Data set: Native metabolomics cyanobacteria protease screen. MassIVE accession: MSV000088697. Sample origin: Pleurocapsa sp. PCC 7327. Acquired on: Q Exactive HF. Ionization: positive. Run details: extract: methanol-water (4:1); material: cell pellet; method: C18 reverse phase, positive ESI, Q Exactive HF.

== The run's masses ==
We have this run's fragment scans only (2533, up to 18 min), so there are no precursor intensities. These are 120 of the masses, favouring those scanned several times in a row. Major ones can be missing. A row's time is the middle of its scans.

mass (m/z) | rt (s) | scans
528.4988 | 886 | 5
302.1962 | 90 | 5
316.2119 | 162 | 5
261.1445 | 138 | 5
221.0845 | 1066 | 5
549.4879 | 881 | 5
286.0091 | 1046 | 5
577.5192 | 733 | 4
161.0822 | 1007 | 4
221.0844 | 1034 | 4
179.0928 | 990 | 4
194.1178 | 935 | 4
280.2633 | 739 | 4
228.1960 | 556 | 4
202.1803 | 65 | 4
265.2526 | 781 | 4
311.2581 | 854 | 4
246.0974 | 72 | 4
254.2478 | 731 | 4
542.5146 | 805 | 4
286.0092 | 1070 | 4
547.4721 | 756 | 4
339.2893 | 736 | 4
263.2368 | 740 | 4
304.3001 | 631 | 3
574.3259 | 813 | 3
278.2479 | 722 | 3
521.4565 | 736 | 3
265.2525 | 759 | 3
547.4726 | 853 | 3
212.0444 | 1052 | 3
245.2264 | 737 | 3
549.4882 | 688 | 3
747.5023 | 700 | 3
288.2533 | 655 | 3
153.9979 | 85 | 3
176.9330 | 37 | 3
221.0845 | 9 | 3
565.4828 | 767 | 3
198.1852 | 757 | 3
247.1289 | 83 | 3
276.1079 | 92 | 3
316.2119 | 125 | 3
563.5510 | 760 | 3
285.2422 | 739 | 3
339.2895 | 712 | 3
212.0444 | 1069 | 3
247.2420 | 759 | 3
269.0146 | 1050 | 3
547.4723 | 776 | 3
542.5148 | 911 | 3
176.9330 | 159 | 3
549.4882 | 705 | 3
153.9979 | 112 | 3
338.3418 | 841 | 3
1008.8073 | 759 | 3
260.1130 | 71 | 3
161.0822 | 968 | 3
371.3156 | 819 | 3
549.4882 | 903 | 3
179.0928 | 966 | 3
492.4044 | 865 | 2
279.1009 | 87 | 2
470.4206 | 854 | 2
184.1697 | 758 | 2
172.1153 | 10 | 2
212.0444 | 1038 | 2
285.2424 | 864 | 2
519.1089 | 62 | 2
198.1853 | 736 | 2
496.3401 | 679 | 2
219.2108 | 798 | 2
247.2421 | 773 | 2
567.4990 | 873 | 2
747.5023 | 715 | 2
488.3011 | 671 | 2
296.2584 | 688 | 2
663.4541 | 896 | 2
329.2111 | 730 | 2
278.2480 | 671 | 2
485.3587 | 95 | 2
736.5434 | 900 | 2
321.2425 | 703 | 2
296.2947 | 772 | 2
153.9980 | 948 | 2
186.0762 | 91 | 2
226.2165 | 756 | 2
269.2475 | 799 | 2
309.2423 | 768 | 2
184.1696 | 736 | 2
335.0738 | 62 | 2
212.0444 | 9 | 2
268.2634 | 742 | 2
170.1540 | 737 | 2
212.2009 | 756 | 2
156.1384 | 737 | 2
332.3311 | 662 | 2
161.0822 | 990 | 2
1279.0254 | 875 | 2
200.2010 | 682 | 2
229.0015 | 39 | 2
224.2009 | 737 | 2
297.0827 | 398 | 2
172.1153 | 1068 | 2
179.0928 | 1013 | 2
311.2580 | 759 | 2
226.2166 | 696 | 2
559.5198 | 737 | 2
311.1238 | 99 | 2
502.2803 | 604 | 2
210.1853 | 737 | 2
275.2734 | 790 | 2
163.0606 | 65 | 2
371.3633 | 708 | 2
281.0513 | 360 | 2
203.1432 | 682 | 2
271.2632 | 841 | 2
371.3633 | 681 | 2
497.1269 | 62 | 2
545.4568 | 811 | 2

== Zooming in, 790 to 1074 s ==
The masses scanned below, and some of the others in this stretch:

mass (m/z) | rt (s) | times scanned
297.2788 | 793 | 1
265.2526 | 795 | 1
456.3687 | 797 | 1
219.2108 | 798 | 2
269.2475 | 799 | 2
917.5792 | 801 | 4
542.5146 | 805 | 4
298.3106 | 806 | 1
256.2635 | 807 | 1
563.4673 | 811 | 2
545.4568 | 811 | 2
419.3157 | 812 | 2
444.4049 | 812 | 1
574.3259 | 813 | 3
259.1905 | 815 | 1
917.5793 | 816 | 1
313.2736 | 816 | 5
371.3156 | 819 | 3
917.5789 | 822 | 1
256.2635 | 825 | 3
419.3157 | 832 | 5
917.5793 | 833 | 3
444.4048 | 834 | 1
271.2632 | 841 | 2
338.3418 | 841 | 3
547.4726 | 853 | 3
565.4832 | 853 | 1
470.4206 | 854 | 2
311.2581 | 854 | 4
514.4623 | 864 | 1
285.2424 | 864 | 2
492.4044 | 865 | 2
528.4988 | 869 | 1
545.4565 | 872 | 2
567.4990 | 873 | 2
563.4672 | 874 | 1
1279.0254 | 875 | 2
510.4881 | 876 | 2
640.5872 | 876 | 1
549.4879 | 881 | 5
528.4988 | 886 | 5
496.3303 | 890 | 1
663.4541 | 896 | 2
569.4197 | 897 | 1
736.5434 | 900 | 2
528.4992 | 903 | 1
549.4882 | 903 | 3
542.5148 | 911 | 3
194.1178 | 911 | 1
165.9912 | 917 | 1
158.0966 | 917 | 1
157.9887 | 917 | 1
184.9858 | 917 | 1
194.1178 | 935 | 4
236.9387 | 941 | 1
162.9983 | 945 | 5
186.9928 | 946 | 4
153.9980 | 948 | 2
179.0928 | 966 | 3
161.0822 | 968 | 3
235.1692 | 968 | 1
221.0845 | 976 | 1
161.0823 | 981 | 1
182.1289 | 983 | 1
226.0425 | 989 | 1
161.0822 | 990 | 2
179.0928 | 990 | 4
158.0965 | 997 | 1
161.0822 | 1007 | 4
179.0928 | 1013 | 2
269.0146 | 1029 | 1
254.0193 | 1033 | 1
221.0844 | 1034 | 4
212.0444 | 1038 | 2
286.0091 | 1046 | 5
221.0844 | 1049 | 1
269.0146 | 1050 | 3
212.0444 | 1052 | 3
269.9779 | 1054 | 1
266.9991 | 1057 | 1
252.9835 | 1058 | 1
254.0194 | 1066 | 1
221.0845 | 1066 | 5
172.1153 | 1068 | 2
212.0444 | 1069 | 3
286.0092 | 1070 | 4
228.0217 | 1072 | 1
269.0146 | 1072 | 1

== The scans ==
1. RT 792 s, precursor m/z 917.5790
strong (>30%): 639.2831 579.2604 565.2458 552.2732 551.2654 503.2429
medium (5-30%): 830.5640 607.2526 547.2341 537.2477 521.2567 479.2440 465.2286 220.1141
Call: Ion formula probably C56H77N4O7+. Confidence 0.54.
Chance of each structure for C56H76N4O7 [M+H]+: 27% C=Cc1c(C)c2cc3nc(c4c5nc(cc6[nH]c(cc1[nH]2)c(C)c6CC)C(C)=C5C(=O)OC4(OC)C(=O)OC)C(CCC(=O)OCC=C(C)CCCC(C)CCCC(C)CCCC(C)C)C3C; 4% C=Cc1c2[nH]c(c1C)C=C1N=C(C(=C(O)C(=O)OC)C3=NC(=CC4=NC(=C2)C(C)=C4CC)C(C)=C3C(=O)OC)C(CCC(=O)OCC=C(C)CCCC(C)CCCC(C)CCCC(C)C)C1C; 69% something else
Assigned peaks: m/z 830.5640 C54H74N2O5+•; m/z 639.2831 C36H39N4O7+; m/z 565.2458 C33H33N4O5+; m/z 552.2732 C30H38N3O7+; m/z 551.2654 C30H37N3O7+•; m/z 547.2341 C30H33N3O7+•; m/z 537.2477 C29H35N3O7+•; m/z 503.2429 C29H33N3O5+•; m/z 479.2440 C29H35O6+; m/z 465.2286 C28H33O6+

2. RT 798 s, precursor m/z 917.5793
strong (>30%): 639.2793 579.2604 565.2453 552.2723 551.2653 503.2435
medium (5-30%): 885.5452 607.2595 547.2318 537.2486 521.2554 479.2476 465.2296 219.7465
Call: Ion formula probably C56H77N4O7+. Confidence 0.54.
Chance of each structure for C56H76N4O7 [M+H]+: 27% C=Cc1c(C)c2cc3nc(c4c5nc(cc6[nH]c(cc1[nH]2)c(C)c6CC)C(C)=C5C(=O)OC4(OC)C(=O)OC)C(CCC(=O)OCC=C(C)CCCC(C)CCCC(C)CCCC(C)C)C3C; 4% C=Cc1c2[nH]c(c1C)C=C1N=C(C(=C(O)C(=O)OC)C3=NC(=CC4=NC(=C2)C(C)=C4CC)C(C)=C3C(=O)OC)C(CCC(=O)OCC=C(C)CCCC(C)CCCC(C)CCCC(C)C)C1C; 69% something else
Assigned peaks: m/z 607.2595 C37H37NO7+•; m/z 565.2453 C33H33N4O5+; m/z 552.2723 C30H38N3O7+; m/z 551.2653 C30H37N3O7+•; m/z 547.2318 C30H33N3O7+•; m/z 537.2486 C29H35N3O7+•; m/z 479.2476 C32H33NO3+•

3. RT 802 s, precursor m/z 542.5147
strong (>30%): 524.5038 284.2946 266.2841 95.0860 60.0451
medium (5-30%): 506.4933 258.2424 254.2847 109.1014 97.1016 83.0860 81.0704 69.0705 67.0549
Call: Ion formula C33H68NO4+; adduct and structure open.

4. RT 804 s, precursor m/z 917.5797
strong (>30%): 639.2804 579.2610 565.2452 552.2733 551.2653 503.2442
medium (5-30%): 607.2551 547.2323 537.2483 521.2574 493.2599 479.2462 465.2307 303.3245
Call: Ion formula probably C56H77N4O7+. Confidence 0.54.
Chance of each structure for C56H76N4O7 [M+H]+: 27% C=Cc1c(C)c2cc3nc(c4c5nc(cc6[nH]c(cc1[nH]2)c(C)c6CC)C(C)=C5C(=O)OC4(OC)C(=O)OC)C(CCC(=O)OCC=C(C)CCCC(C)CCCC(C)CCCC(C)C)C3C; 4% C=Cc1c2[nH]c(c1C)C=C1N=C(C(=C(O)C(=O)OC)C3=NC(=CC4=NC(=C2)C(C)=C4CC)C(C)=C3C(=O)OC)C(CCC(=O)OCC=C(C)CCCC(C)CCCC(C)CCCC(C)C)C1C; 69% something else
Assigned peaks: m/z 579.2610 C34H35N4O5+; m/z 565.2452 C33H33N4O5+; m/z 552.2733 C30H38N3O7+; m/z 551.2653 C30H37N3O7+•; m/z 547.2323 C30H33N3O7+•; m/z 537.2483 C29H35N3O7+•; m/z 521.2574 C32H33N4O3+; m/z 503.2442 C31H35O6+; m/z 493.2599 C30H37O6+; m/z 479.2462 C30H31N4O2+; m/z 465.2307 C29H29N4O2+

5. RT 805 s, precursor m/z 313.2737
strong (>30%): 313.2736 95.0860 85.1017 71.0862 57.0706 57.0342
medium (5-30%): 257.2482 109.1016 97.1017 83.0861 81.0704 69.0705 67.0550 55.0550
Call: Probably MG 16:0, C19H38O4, as [M+H-H2O]+. Confidence 0.84.
Assigned peaks: m/z 313.2736 C19H37O3+ (precursor); m/z 257.2482 C16H33O2+; m/z 109.1016 C8H13+; m/z 97.1017 C7H13+; m/z 95.0860 C7H11+; m/z 85.1017 C6H13+; m/z 83.0861 C6H11+; m/z 81.0704 C6H9+; m/z 71.0862 C5H11+; m/z 69.0705 C5H9+; m/z 67.0550 C5H7+; m/z 57.0706 C4H9+; m/z 57.0342 C3H5O+; m/z 55.0550 C4H7+

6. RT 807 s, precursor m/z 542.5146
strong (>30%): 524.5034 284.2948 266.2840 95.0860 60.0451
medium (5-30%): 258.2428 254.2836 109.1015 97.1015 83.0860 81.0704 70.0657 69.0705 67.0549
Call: Ion formula C33H68NO4+; adduct and structure open. Confidence 1.00. Likely class: Sphingolipids.
Assigned peaks: m/z 284.2948 C18H38NO+; m/z 258.2428 C15H32NO2+; m/z 109.1015 C8H13+; m/z 97.1015 C7H13+; m/z 95.0860 C7H11+; m/z 83.0860 C6H11+; m/z 81.0704 C6H9+; m/z 70.0657 C4H8N+; m/z 69.0705 C5H9+; m/z 67.0549 C5H7+; m/z 60.0451 C2H6NO+

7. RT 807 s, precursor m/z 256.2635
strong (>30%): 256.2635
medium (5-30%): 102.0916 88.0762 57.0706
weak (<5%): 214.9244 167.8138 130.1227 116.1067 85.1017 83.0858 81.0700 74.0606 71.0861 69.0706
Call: Likely Palmitamide, CCCCCCCCCCCCCCCC(N)=O or a close isomer (C16H33NO, [M+H]+). Confidence 0.87.
Assigned peaks: m/z 256.2635 C16H34NO+ (precursor); m/z 130.1227 C7H16NO+; m/z 116.1067 C6H14NO+; m/z 102.0916 C5H12NO+; m/z 88.0762 C4H10NO+; m/z 85.1017 C6H13+; m/z 83.0858 C6H11+; m/z 81.0700 C6H9+; m/z 74.0606 C3H8NO+; m/z 71.0861 C5H11+; m/z 69.0706 C5H9+; m/z 57.0706 C4H9+

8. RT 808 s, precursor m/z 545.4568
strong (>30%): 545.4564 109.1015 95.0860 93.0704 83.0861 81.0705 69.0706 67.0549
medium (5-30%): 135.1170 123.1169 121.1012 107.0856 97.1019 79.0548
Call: Ion formula probably C35H61O4+. Confidence 0.70.
Assigned peaks: m/z 545.4564 C35H61O4+ (precursor); m/z 135.1170 C10H15+; m/z 123.1169 C9H15+; m/z 121.1012 C9H13+; m/z 109.1015 C8H13+; m/z 107.0856 C8H11+; m/z 97.1019 C7H13+; m/z 95.0860 C7H11+; m/z 93.0704 C7H9+; m/z 83.0861 C6H11+; m/z 81.0705 C6H9+; m/z 79.0548 C6H7+; m/z 69.0706 C5H9+; m/z 67.0549 C5H7+

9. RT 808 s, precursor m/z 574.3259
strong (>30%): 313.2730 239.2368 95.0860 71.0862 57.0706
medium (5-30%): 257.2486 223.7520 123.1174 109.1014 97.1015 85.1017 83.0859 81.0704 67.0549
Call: Ion formula C25H52NO11S+; adduct and structure open. Confidence 0.98.
Assigned peaks: m/z 257.2486 C16H33O2+; m/z 239.2368 C16H31O+; m/z 123.1174 C9H15+; m/z 109.1014 C8H13+; m/z 97.1015 C7H13+; m/z 95.0860 C7H11+; m/z 85.1017 C6H13+; m/z 83.0859 C6H11+; m/z 81.0704 C6H9+; m/z 71.0862 C5H11+; m/z 67.0549 C5H7+; m/z 57.0706 C4H9+

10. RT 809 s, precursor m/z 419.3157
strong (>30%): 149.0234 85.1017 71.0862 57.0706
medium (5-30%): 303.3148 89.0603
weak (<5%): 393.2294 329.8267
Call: Formula candidates: C26H43O4+, score 0.68. Top candidate: [M+H]+ of C26H42O4. Assuming C26H43O4+: fragment formulas: 149.0234 C8H5O3+, 85.1017 C6H13+, 71.0862 C5H11+, 57.0706 C4H9+. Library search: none.

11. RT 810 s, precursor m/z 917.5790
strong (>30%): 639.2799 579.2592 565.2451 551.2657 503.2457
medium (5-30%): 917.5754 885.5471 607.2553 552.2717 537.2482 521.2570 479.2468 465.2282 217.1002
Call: Ion formula probably C56H77N4O7+. Confidence 0.54.
Chance of each structure for C56H76N4O7 [M+H]+: 27% C=Cc1c(C)c2cc3nc(c4c5nc(cc6[nH]c(cc1[nH]2)c(C)c6CC)C(C)=C5C(=O)OC4(OC)C(=O)OC)C(CCC(=O)OCC=C(C)CCCC(C)CCCC(C)CCCC(C)C)C3C; 4% C=Cc1c2[nH]c(c1C)C=C1N=C(C(=C(O)C(=O)OC)C3=NC(=CC4=NC(=C2)C(C)=C4CC)C(C)=C3C(=O)OC)C(CCC(=O)OCC=C(C)CCCC(C)CCCC(C)CCCC(C)C)C1C; 69% something else
Assigned peaks: m/z 917.5754 C56H77N4O7+ (precursor); m/z 565.2451 C33H33N4O5+; m/z 551.2657 C33H35N4O4+; m/z 537.2482 C29H35N3O7+•; m/z 521.2570 C32H33N4O3+; m/z 479.2468 C30H31N4O2+; m/z 465.2282 C28H33O6+

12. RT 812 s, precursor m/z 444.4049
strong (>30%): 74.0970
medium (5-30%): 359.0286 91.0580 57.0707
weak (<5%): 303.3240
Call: Formula candidates: C26H54NO4+, score 0.54. Assuming C26H54NO4+: fragment formulas: 74.0970 C4H12N+, 57.0707 C4H9+. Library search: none.

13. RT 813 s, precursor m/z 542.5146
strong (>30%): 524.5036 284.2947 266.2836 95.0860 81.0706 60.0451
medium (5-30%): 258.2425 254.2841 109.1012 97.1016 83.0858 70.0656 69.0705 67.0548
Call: Ion formula C33H68NO4+; adduct and structure open.

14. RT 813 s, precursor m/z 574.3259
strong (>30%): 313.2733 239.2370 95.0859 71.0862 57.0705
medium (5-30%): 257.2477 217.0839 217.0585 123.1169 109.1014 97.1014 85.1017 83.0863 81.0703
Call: Ion formula C25H52NO11S+; adduct and structure open. Confidence 0.98.
Assigned peaks: m/z 257.2477 C16H33O2+; m/z 239.2370 C16H31O+; m/z 217.0585 C8H11NO6+•; m/z 123.1169 C9H15+; m/z 109.1014 C8H13+; m/z 97.1014 C7H13+; m/z 95.0859 C7H11+; m/z 85.1017 C6H13+; m/z 83.0863 C6H11+; m/z 81.0703 C6H9+; m/z 71.0862 C5H11+; m/z 57.0705 C4H9+

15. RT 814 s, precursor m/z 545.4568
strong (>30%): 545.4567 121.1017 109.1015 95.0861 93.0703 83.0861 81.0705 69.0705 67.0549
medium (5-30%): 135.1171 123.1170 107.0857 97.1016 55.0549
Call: Ion formula probably C35H61O4+. Confidence 0.70.
Assigned peaks: m/z 545.4567 C35H61O4+ (precursor); m/z 135.1171 C10H15+; m/z 123.1170 C9H15+; m/z 121.1017 C9H13+; m/z 109.1015 C8H13+; m/z 107.0857 C8H11+; m/z 97.1016 C7H13+; m/z 95.0861 C7H11+; m/z 93.0703 C7H9+; m/z 83.0861 C6H11+; m/z 81.0705 C6H9+; m/z 69.0705 C5H9+; m/z 67.0549 C5H7+; m/z 55.0549 C4H7+

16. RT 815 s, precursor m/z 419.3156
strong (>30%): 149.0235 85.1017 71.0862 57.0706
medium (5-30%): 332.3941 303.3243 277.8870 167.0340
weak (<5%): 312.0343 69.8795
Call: Formula candidates: C26H43O4+, score 0.84. Top candidate: [M+H]+ of C26H42O4. Assuming C26H43O4+: fragments: 167.0340 C8H7O4+, 149.0235 C8H5O3+, 85.1017 C6H13+, 71.0862 C5H11+, 57.0706 C4H9+. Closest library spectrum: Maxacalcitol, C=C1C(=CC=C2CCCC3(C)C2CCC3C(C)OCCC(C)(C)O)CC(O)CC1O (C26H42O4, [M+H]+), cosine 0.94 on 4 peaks; too weak to name it.

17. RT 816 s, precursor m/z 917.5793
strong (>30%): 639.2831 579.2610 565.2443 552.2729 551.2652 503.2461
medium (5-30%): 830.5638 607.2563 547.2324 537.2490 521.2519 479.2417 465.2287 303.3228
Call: Ion formula probably C56H77N4O7+. Confidence 0.54.
Chance of each structure for C56H76N4O7 [M+H]+: 27% C=Cc1c(C)c2cc3nc(c4c5nc(cc6[nH]c(cc1[nH]2)c(C)c6CC)C(C)=C5C(=O)OC4(OC)C(=O)OC)C(CCC(=O)OCC=C(C)CCCC(C)CCCC(C)CCCC(C)C)C3C; 4% C=Cc1c2[nH]c(c1C)C=C1N=C(C(=C(O)C(=O)OC)C3=NC(=CC4=NC(=C2)C(C)=C4CC)C(C)=C3C(=O)OC)C(CCC(=O)OCC=C(C)CCCC(C)CCCC(C)CCCC(C)C)C1C; 69% something else
Assigned peaks: m/z 830.5638 C54H74N2O5+•; m/z 639.2831 C36H39N4O7+; m/z 607.2563 C35H35N4O6+; m/z 579.2610 C34H35N4O5+; m/z 552.2729 C30H38N3O7+; m/z 551.2652 C30H37N3O7+•; m/z 547.2324 C30H33N3O7+•; m/z 537.2490 C29H35N3O7+•; m/z 479.2417 C27H33N3O5+•; m/z 465.2287 C28H33O6+

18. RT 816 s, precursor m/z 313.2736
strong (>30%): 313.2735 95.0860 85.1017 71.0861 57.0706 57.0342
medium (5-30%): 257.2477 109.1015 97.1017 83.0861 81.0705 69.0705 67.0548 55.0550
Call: Probably MG 16:0, C19H38O4, as [M+H-H2O]+. Confidence 0.84.
Assigned peaks: m/z 313.2735 C19H37O3+ (precursor); m/z 257.2477 C16H33O2+; m/z 109.1015 C8H13+; m/z 97.1017 C7H13+; m/z 95.0860 C7H11+; m/z 85.1017 C6H13+; m/z 83.0861 C6H11+; m/z 81.0705 C6H9+; m/z 71.0861 C5H11+; m/z 69.0705 C5H9+; m/z 67.0548 C5H7+; m/z 57.0706 C4H9+; m/z 57.0342 C3H5O+; m/z 55.0550 C4H7+

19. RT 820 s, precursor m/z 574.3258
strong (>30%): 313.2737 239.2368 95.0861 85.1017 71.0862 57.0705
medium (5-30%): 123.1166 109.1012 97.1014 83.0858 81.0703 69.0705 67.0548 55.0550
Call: Ion formula C25H52NO11S+; adduct and structure open. Confidence 0.98.
Assigned peaks: m/z 239.2368 C16H31O+; m/z 123.1166 C9H15+; m/z 109.1012 C8H13+; m/z 97.1014 C7H13+; m/z 95.0861 C7H11+; m/z 85.1017 C6H13+; m/z 83.0858 C6H11+; m/z 81.0703 C6H9+; m/z 71.0862 C5H11+; m/z 69.0705 C5H9+; m/z 67.0548 C5H7+; m/z 57.0705 C4H9+; m/z 55.0550 C4H7+

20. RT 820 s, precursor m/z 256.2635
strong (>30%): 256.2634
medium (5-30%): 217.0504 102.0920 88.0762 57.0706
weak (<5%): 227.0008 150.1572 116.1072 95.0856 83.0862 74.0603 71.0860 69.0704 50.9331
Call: Likely Palmitamide, CCCCCCCCCCCCCCCC(N)=O or a close isomer (C16H33NO, [M+H]+). Confidence 0.84.
Assigned peaks: m/z 256.2634 C16H34NO+ (precursor); m/z 116.1072 C6H14NO+; m/z 102.0920 C5H12NO+; m/z 95.0856 C7H11+; m/z 88.0762 C4H10NO+; m/z 83.0862 C6H11+; m/z 74.0603 C3H8NO+; m/z 71.0860 C5H11+; m/z 69.0704 C5H9+; m/z 57.0706 C4H9+

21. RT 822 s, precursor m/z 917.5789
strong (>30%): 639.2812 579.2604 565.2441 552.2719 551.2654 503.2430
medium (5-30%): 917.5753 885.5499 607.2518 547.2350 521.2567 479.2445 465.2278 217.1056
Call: Ion formula probably C56H77N4O7+. Confidence 0.54.
Chance of each structure for C56H76N4O7 [M+H]+: 27% C=Cc1c(C)c2cc3nc(c4c5nc(cc6[nH]c(cc1[nH]2)c(C)c6CC)C(C)=C5C(=O)OC4(OC)C(=O)OC)C(CCC(=O)OCC=C(C)CCCC(C)CCCC(C)CCCC(C)C)C3C; 4% C=Cc1c2[nH]c(c1C)C=C1N=C(C(=C(O)C(=O)OC)C3=NC(=CC4=NC(=C2)C(C)=C4CC)C(C)=C3C(=O)OC)C(CCC(=O)OCC=C(C)CCCC(C)CCCC(C)CCCC(C)C)C1C; 69% something else
Assigned peaks: m/z 917.5753 C56H77N4O7+ (precursor); m/z 552.2719 C30H38N3O7+; m/z 551.2654 C30H37N3O7+•; m/z 547.2350 C33H31N4O4+; m/z 503.2430 C29H33N3O5+•; m/z 465.2278 C28H33O6+

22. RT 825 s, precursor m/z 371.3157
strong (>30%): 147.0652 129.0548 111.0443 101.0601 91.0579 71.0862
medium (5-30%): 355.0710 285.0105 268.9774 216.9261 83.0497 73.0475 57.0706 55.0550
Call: [M+H]+ of C22H42O4, probably Di(2-ethylhexyl) adipate, CCCCC(CC)COC(=O)CCCCC(=O)OCC(CC)CCCC. Confidence 0.86.
Chance of each structure for C22H42O4 [M+H]+: 86% Di(2-ethylhexyl) adipate, CCCCC(CC)COC(=O)CCCCC(=O)OCC(CC)CCCC; 14% something else
Assigned peaks: m/z 147.0652 C6H11O4+; m/z 129.0548 C6H9O3+; m/z 111.0443 C6H7O2+; m/z 101.0601 C5H9O2+; m/z 83.0497 C5H7O+; m/z 71.0862 C5H11+; m/z 57.0706 C4H9+; m/z 55.0550 C4H7+

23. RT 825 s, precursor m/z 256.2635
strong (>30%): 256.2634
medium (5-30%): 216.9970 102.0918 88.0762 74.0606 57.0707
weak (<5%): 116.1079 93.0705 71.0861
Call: Likely Palmitamide, CCCCCCCCCCCCCCCC(N)=O or a close isomer (C16H33NO, [M+H]+). Confidence 0.83.
Assigned peaks: m/z 256.2634 C16H34NO+ (precursor); m/z 116.1079 C6H14NO+; m/z 102.0918 C5H12NO+; m/z 93.0705 C7H9+; m/z 88.0762 C4H10NO+; m/z 74.0606 C3H8NO+; m/z 71.0861 C5H11+; m/z 57.0707 C4H9+

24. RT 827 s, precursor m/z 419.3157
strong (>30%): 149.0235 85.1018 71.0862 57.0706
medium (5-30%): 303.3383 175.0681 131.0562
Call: By mass alone: 149.0235 C8H5O3+, 85.1018 C6H13+, 71.0862 C5H11+. Possible markers: 149.0235 (phthalate). Formula: undetermined. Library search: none.

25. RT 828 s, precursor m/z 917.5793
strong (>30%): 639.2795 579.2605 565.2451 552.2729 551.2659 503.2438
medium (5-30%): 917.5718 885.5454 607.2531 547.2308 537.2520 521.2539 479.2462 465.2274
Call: Ion formula probably C56H77N4O7+. Confidence 0.54.
Chance of each structure for C56H76N4O7 [M+H]+: 27% C=Cc1c(C)c2cc3nc(c4c5nc(cc6[nH]c(cc1[nH]2)c(C)c6CC)C(C)=C5C(=O)OC4(OC)C(=O)OC)C(CCC(=O)OCC=C(C)CCCC(C)CCCC(C)CCCC(C)C)C3C; 4% C=Cc1c2[nH]c(c1C)C=C1N=C(C(=C(O)C(=O)OC)C3=NC(=CC4=NC(=C2)C(C)=C4CC)C(C)=C3C(=O)OC)C(CCC(=O)OCC=C(C)CCCC(C)CCCC(C)CCCC(C)C)C1C; 69% something else
Assigned peaks: m/z 917.5718 C56H77N4O7+ (precursor); m/z 579.2605 C34H35N4O5+; m/z 565.2451 C33H33N4O5+; m/z 552.2729 C30H38N3O7+; m/z 551.2659 C33H35N4O4+; m/z 537.2520 C32H33N4O4+; m/z 503.2438 C31H35O6+; m/z 479.2462 C30H31N4O2+

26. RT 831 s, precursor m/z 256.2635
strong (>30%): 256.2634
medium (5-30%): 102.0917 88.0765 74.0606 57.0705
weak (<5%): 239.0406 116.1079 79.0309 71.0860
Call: Likely Palmitamide, CCCCCCCCCCCCCCCC(N)=O or a close isomer (C16H33NO, [M+H]+). Confidence 0.85.
Assigned peaks: m/z 256.2634 C16H34NO+ (precursor); m/z 116.1079 C6H14NO+; m/z 102.0917 C5H12NO+; m/z 88.0765 C4H10NO+; m/z 74.0606 C3H8NO+; m/z 71.0860 C5H11+; m/z 57.0705 C4H9+

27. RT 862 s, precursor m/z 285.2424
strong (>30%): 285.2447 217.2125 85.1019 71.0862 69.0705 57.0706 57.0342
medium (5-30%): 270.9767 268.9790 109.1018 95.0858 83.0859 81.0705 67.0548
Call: C17H33O3+; most likely C17H34O4 as [M+H-H2O]+. No structure assigned. Confidence 0.84. Likely class: Glycerolipids.
Assigned peaks: m/z 285.2447 C17H33O3+ (precursor); m/z 109.1018 C8H13+; m/z 95.0858 C7H11+; m/z 85.1019 C6H13+; m/z 83.0859 C6H11+; m/z 81.0705 C6H9+; m/z 71.0862 C5H11+; m/z 69.0705 C5H9+; m/z 67.0548 C5H7+; m/z 57.0706 C4H9+; m/z 57.0342 C3H5O+

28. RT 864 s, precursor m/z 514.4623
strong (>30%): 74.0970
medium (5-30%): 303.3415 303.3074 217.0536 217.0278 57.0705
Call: Formula candidates: C34H60NO2+, score 0.74. Top candidate: [M+H]+ of C34H59NO2. Assuming C34H60NO2+: fragments: 74.0970 C4H12N+, 57.0705 C4H9+. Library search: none.

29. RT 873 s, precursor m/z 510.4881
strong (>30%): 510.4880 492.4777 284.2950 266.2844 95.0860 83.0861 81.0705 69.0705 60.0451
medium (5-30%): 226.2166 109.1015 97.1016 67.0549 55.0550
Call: Ion formula C32H64NO3+; adduct and structure open. Confidence 1.00. Likely class: Sphingolipids.
Assigned peaks: m/z 510.4880 C32H64NO3+ (precursor); m/z 284.2950 C18H38NO+; m/z 266.2844 C18H36N+; m/z 226.2166 C14H28NO+; m/z 109.1015 C8H13+; m/z 97.1016 C7H13+; m/z 95.0860 C7H11+; m/z 83.0861 C6H11+; m/z 81.0705 C6H9+; m/z 69.0705 C5H9+; m/z 67.0549 C5H7+; m/z 60.0451 C2H6NO+; m/z 55.0550 C4H7+

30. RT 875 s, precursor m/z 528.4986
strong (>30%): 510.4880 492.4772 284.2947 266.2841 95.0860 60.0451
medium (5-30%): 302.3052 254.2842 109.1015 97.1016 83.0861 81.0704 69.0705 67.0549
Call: Ion formula C32H66NO4+; adduct and structure open. Another ion of the same compound would help confirm this. Confidence 0.91.
Assigned peaks: m/z 254.2842 C17H36N+; m/z 109.1015 C8H13+; m/z 97.1016 C7H13+; m/z 95.0860 C7H11+; m/z 83.0861 C6H11+; m/z 81.0704 C6H9+; m/z 69.0705 C5H9+; m/z 67.0549 C5H7+; m/z 60.0451 C2H6NO+

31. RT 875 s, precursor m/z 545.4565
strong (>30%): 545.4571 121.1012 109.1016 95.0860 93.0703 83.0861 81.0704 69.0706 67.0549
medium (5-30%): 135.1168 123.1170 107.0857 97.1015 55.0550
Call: Ion formula probably C35H61O4+. Confidence 0.70.
Assigned peaks: m/z 545.4571 C35H61O4+ (precursor); m/z 135.1168 C10H15+; m/z 123.1170 C9H15+; m/z 121.1012 C9H13+; m/z 109.1016 C8H13+; m/z 107.0857 C8H11+; m/z 97.1015 C7H13+; m/z 95.0860 C7H11+; m/z 93.0703 C7H9+; m/z 83.0861 C6H11+; m/z 81.0704 C6H9+; m/z 69.0706 C5H9+; m/z 67.0549 C5H7+; m/z 55.0550 C4H7+

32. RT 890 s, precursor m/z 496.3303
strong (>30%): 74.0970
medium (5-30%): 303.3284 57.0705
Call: By mass alone: 74.0970 C4H12N+, 57.0705 C4H9+. Formula candidates: C24H50NO7S+, score 0.18. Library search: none.

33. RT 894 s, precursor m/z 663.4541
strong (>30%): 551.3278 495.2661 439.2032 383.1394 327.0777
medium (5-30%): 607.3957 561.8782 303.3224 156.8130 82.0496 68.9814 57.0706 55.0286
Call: Ion formula C42H64O4P+; adduct and structure open.

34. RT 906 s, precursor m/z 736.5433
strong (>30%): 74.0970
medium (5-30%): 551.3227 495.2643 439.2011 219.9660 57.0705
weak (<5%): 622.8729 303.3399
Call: By mass alone: 74.0970 C4H12N+, 57.0705 C4H9+. Formula: undetermined. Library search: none.

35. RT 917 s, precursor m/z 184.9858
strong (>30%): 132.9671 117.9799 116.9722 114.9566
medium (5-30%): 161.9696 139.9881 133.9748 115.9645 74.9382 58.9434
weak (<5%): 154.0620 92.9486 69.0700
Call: Likely inorganic or metal-containing ion. Confidence 0.80.

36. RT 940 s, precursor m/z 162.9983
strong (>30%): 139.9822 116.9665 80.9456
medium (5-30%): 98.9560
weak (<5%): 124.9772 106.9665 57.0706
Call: Likely inorganic or metal-containing ion. Confidence 0.80.

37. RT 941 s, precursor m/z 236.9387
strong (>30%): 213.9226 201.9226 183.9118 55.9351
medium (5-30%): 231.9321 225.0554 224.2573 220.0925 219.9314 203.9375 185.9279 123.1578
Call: Likely inorganic or metal-containing ion. Confidence 0.80.

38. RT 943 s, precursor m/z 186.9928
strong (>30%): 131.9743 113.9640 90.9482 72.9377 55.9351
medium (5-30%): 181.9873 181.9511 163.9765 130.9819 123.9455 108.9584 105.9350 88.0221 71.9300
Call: Likely inorganic or metal-containing ion. Confidence 0.80.

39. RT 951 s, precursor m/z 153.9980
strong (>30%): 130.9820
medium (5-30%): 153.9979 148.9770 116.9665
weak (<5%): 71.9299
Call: Likely inorganic or metal-containing ion. Confidence 0.80.

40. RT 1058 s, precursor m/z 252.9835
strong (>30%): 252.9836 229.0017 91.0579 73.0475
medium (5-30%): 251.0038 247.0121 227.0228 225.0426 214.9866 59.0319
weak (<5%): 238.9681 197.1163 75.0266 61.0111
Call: Likely metal adduct ion. Confidence 0.91.

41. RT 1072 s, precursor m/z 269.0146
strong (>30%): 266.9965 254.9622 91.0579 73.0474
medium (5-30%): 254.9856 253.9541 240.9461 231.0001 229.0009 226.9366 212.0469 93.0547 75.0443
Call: Formula: undetermined. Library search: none.

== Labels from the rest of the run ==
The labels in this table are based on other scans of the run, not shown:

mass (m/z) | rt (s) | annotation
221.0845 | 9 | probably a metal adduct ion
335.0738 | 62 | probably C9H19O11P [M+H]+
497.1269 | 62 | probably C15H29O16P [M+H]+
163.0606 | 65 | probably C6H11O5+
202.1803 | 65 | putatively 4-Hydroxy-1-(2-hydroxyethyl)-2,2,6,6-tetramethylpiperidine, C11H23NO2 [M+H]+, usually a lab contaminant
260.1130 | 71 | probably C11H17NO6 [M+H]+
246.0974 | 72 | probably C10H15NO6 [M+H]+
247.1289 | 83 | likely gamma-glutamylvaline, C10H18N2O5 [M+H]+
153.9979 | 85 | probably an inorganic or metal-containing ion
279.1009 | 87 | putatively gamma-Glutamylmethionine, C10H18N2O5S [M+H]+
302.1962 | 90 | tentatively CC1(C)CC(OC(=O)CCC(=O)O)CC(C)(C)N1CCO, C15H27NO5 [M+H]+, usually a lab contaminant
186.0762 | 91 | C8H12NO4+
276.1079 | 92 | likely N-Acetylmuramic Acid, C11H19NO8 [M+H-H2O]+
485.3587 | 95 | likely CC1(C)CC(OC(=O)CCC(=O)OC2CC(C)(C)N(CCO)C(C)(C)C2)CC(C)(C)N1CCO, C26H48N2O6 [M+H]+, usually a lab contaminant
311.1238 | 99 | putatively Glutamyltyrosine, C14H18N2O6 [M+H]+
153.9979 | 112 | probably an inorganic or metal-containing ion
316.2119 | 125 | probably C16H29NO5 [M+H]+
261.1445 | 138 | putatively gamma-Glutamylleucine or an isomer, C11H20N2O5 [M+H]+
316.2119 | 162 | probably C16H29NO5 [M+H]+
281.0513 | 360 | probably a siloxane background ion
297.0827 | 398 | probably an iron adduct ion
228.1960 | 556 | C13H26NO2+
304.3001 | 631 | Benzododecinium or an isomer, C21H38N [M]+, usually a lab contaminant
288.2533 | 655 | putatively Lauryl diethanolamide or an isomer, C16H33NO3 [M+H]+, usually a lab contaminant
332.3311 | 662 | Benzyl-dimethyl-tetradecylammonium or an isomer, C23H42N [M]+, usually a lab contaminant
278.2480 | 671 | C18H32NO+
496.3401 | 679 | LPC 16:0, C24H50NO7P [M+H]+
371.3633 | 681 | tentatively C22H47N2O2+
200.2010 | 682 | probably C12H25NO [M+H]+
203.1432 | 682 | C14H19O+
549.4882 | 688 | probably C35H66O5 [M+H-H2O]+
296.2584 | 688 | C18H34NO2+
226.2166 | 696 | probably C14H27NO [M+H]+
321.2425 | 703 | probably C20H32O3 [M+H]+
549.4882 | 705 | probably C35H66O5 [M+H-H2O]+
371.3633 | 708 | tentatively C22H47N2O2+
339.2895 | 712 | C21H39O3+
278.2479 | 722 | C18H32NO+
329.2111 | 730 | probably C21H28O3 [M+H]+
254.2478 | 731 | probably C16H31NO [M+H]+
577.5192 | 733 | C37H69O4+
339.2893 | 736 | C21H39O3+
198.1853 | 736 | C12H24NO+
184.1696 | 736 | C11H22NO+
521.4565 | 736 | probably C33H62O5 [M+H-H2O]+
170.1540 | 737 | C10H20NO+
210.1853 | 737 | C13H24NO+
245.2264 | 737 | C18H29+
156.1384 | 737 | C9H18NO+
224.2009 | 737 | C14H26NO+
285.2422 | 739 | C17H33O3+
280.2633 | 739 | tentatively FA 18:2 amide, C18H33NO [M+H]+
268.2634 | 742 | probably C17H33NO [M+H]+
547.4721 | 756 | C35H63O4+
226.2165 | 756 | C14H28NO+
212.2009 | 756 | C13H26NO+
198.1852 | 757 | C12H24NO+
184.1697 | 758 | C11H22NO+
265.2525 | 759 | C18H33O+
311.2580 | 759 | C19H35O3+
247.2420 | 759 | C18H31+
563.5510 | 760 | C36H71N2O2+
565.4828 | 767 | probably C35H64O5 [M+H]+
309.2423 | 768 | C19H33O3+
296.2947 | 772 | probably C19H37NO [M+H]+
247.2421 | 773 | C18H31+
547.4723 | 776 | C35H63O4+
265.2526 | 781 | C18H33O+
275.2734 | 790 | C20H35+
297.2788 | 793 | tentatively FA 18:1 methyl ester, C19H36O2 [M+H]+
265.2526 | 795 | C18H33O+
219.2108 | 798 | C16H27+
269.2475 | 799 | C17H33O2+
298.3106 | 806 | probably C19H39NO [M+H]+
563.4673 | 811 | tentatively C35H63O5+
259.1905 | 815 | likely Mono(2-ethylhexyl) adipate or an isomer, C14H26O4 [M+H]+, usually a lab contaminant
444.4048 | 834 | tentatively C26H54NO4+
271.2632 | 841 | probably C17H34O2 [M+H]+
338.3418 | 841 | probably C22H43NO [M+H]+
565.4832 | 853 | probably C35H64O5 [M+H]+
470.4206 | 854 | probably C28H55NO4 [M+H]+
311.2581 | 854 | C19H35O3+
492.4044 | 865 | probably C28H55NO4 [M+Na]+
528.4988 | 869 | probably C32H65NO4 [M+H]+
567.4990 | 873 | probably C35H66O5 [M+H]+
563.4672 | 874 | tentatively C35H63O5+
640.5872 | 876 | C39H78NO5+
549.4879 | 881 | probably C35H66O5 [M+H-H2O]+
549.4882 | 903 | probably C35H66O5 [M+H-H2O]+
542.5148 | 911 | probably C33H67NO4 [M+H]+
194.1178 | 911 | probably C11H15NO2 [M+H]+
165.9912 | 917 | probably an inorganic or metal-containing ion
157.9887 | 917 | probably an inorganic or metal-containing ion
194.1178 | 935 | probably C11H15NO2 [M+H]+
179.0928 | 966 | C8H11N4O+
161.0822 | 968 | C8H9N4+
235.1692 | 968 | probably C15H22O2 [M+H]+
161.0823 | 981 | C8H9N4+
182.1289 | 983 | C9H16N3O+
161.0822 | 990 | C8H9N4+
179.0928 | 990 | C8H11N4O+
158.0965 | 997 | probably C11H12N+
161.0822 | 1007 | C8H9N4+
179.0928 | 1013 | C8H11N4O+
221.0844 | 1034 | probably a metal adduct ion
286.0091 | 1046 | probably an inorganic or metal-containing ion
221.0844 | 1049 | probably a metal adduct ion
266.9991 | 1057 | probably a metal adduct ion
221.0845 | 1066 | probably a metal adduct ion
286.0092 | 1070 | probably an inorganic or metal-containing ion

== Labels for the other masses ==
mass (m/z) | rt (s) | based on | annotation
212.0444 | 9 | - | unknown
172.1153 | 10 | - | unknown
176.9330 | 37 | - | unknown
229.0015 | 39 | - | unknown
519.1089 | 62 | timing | probably [M+Na]+ of the molecule that gives 497.1269 (C15H29O16P)
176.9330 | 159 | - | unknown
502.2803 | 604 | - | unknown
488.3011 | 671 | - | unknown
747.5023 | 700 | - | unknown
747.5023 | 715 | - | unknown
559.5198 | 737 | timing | probably [2M+H]+ of the molecule that gives 280.2633 (tentatively FA 18:2 amide)
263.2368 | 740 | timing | probably [M+H-NH3]+ of the molecule that gives 280.2633 (tentatively FA 18:2 amide)
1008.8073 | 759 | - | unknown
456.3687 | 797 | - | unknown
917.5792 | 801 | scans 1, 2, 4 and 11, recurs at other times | tentatively C56H77N4O7+ (perhaps background, or a peak's tail)
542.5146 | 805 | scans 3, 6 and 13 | probably C33H68NO4+
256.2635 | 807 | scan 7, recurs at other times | likely Palmitamide or an isomer, C16H33NO [M+H]+, usually a lab contaminant (perhaps background, or a peak's tail)
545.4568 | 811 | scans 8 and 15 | tentatively C35H61O4+
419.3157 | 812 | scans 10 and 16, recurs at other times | unknown (perhaps background, or a peak's tail)
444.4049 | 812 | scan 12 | unknown
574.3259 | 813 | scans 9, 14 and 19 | C25H52NO11S+
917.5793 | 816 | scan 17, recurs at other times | tentatively C56H77N4O7+ (perhaps background, or a peak's tail)
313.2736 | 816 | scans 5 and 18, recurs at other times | likely MG 16:0, C19H38O4 [M+H-H2O]+ (perhaps background, or a peak's tail)
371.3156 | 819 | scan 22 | likely Di(2-ethylhexyl) adipate, C22H42O4 [M+H]+, usually a lab contaminant
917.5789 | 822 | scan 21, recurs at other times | tentatively C56H77N4O7+ (perhaps background, or a peak's tail)
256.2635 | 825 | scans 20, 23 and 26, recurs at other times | likely Palmitamide or an isomer, C16H33NO [M+H]+, usually a lab contaminant (perhaps background, or a peak's tail)
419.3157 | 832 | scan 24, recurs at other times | unknown (perhaps background, or a peak's tail)
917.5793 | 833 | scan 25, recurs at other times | tentatively C56H77N4O7+ (perhaps background, or a peak's tail)
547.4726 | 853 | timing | probably [M+H-H2O]+ of the molecule that gives 565.4832 (C35H64O5)
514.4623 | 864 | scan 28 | unknown
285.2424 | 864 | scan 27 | probably C17H34O4 [M+H-H2O]+
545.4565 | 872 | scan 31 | tentatively C35H61O4+
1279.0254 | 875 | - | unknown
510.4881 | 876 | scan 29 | C32H64NO3+
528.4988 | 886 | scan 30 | probably C32H66NO4+
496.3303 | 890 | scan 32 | unknown
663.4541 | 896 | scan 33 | probably C42H64O4P+
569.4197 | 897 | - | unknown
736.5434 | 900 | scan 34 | unknown
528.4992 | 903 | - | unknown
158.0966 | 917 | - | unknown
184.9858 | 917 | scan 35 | probably an inorganic or metal-containing ion
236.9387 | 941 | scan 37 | probably an inorganic or metal-containing ion
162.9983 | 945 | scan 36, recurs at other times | probably an inorganic or metal-containing ion (perhaps background, or a peak's tail)
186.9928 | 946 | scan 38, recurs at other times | probably an inorganic or metal-containing ion (perhaps background, or a peak's tail)
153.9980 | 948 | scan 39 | probably an inorganic or metal-containing ion
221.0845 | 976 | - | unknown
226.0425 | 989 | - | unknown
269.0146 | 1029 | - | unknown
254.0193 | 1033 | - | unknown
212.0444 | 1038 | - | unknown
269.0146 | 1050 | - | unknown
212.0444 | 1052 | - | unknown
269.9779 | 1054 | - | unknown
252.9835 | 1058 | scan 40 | probably a metal adduct ion
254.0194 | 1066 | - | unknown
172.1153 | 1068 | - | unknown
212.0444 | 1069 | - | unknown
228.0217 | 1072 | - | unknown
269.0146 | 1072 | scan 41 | unknown

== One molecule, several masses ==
- At 62 s, 2 masses probably come from one molecule, C15H29O16P: 497.1269 [M+H]+ and 519.1089 [M+Na]+.
- At 739 s, 3 masses probably come from one molecule, tentatively FA 18:2 amide (C18H33NO): 280.2633 [M+H]+, 559.5198 [2M+H]+ and 263.2368 [M+H-NH3]+.
- At 853 s, 2 masses probably come from one molecule, C35H64O5: 565.4832 [M+H]+ and 547.4726 [M+H-H2O]+.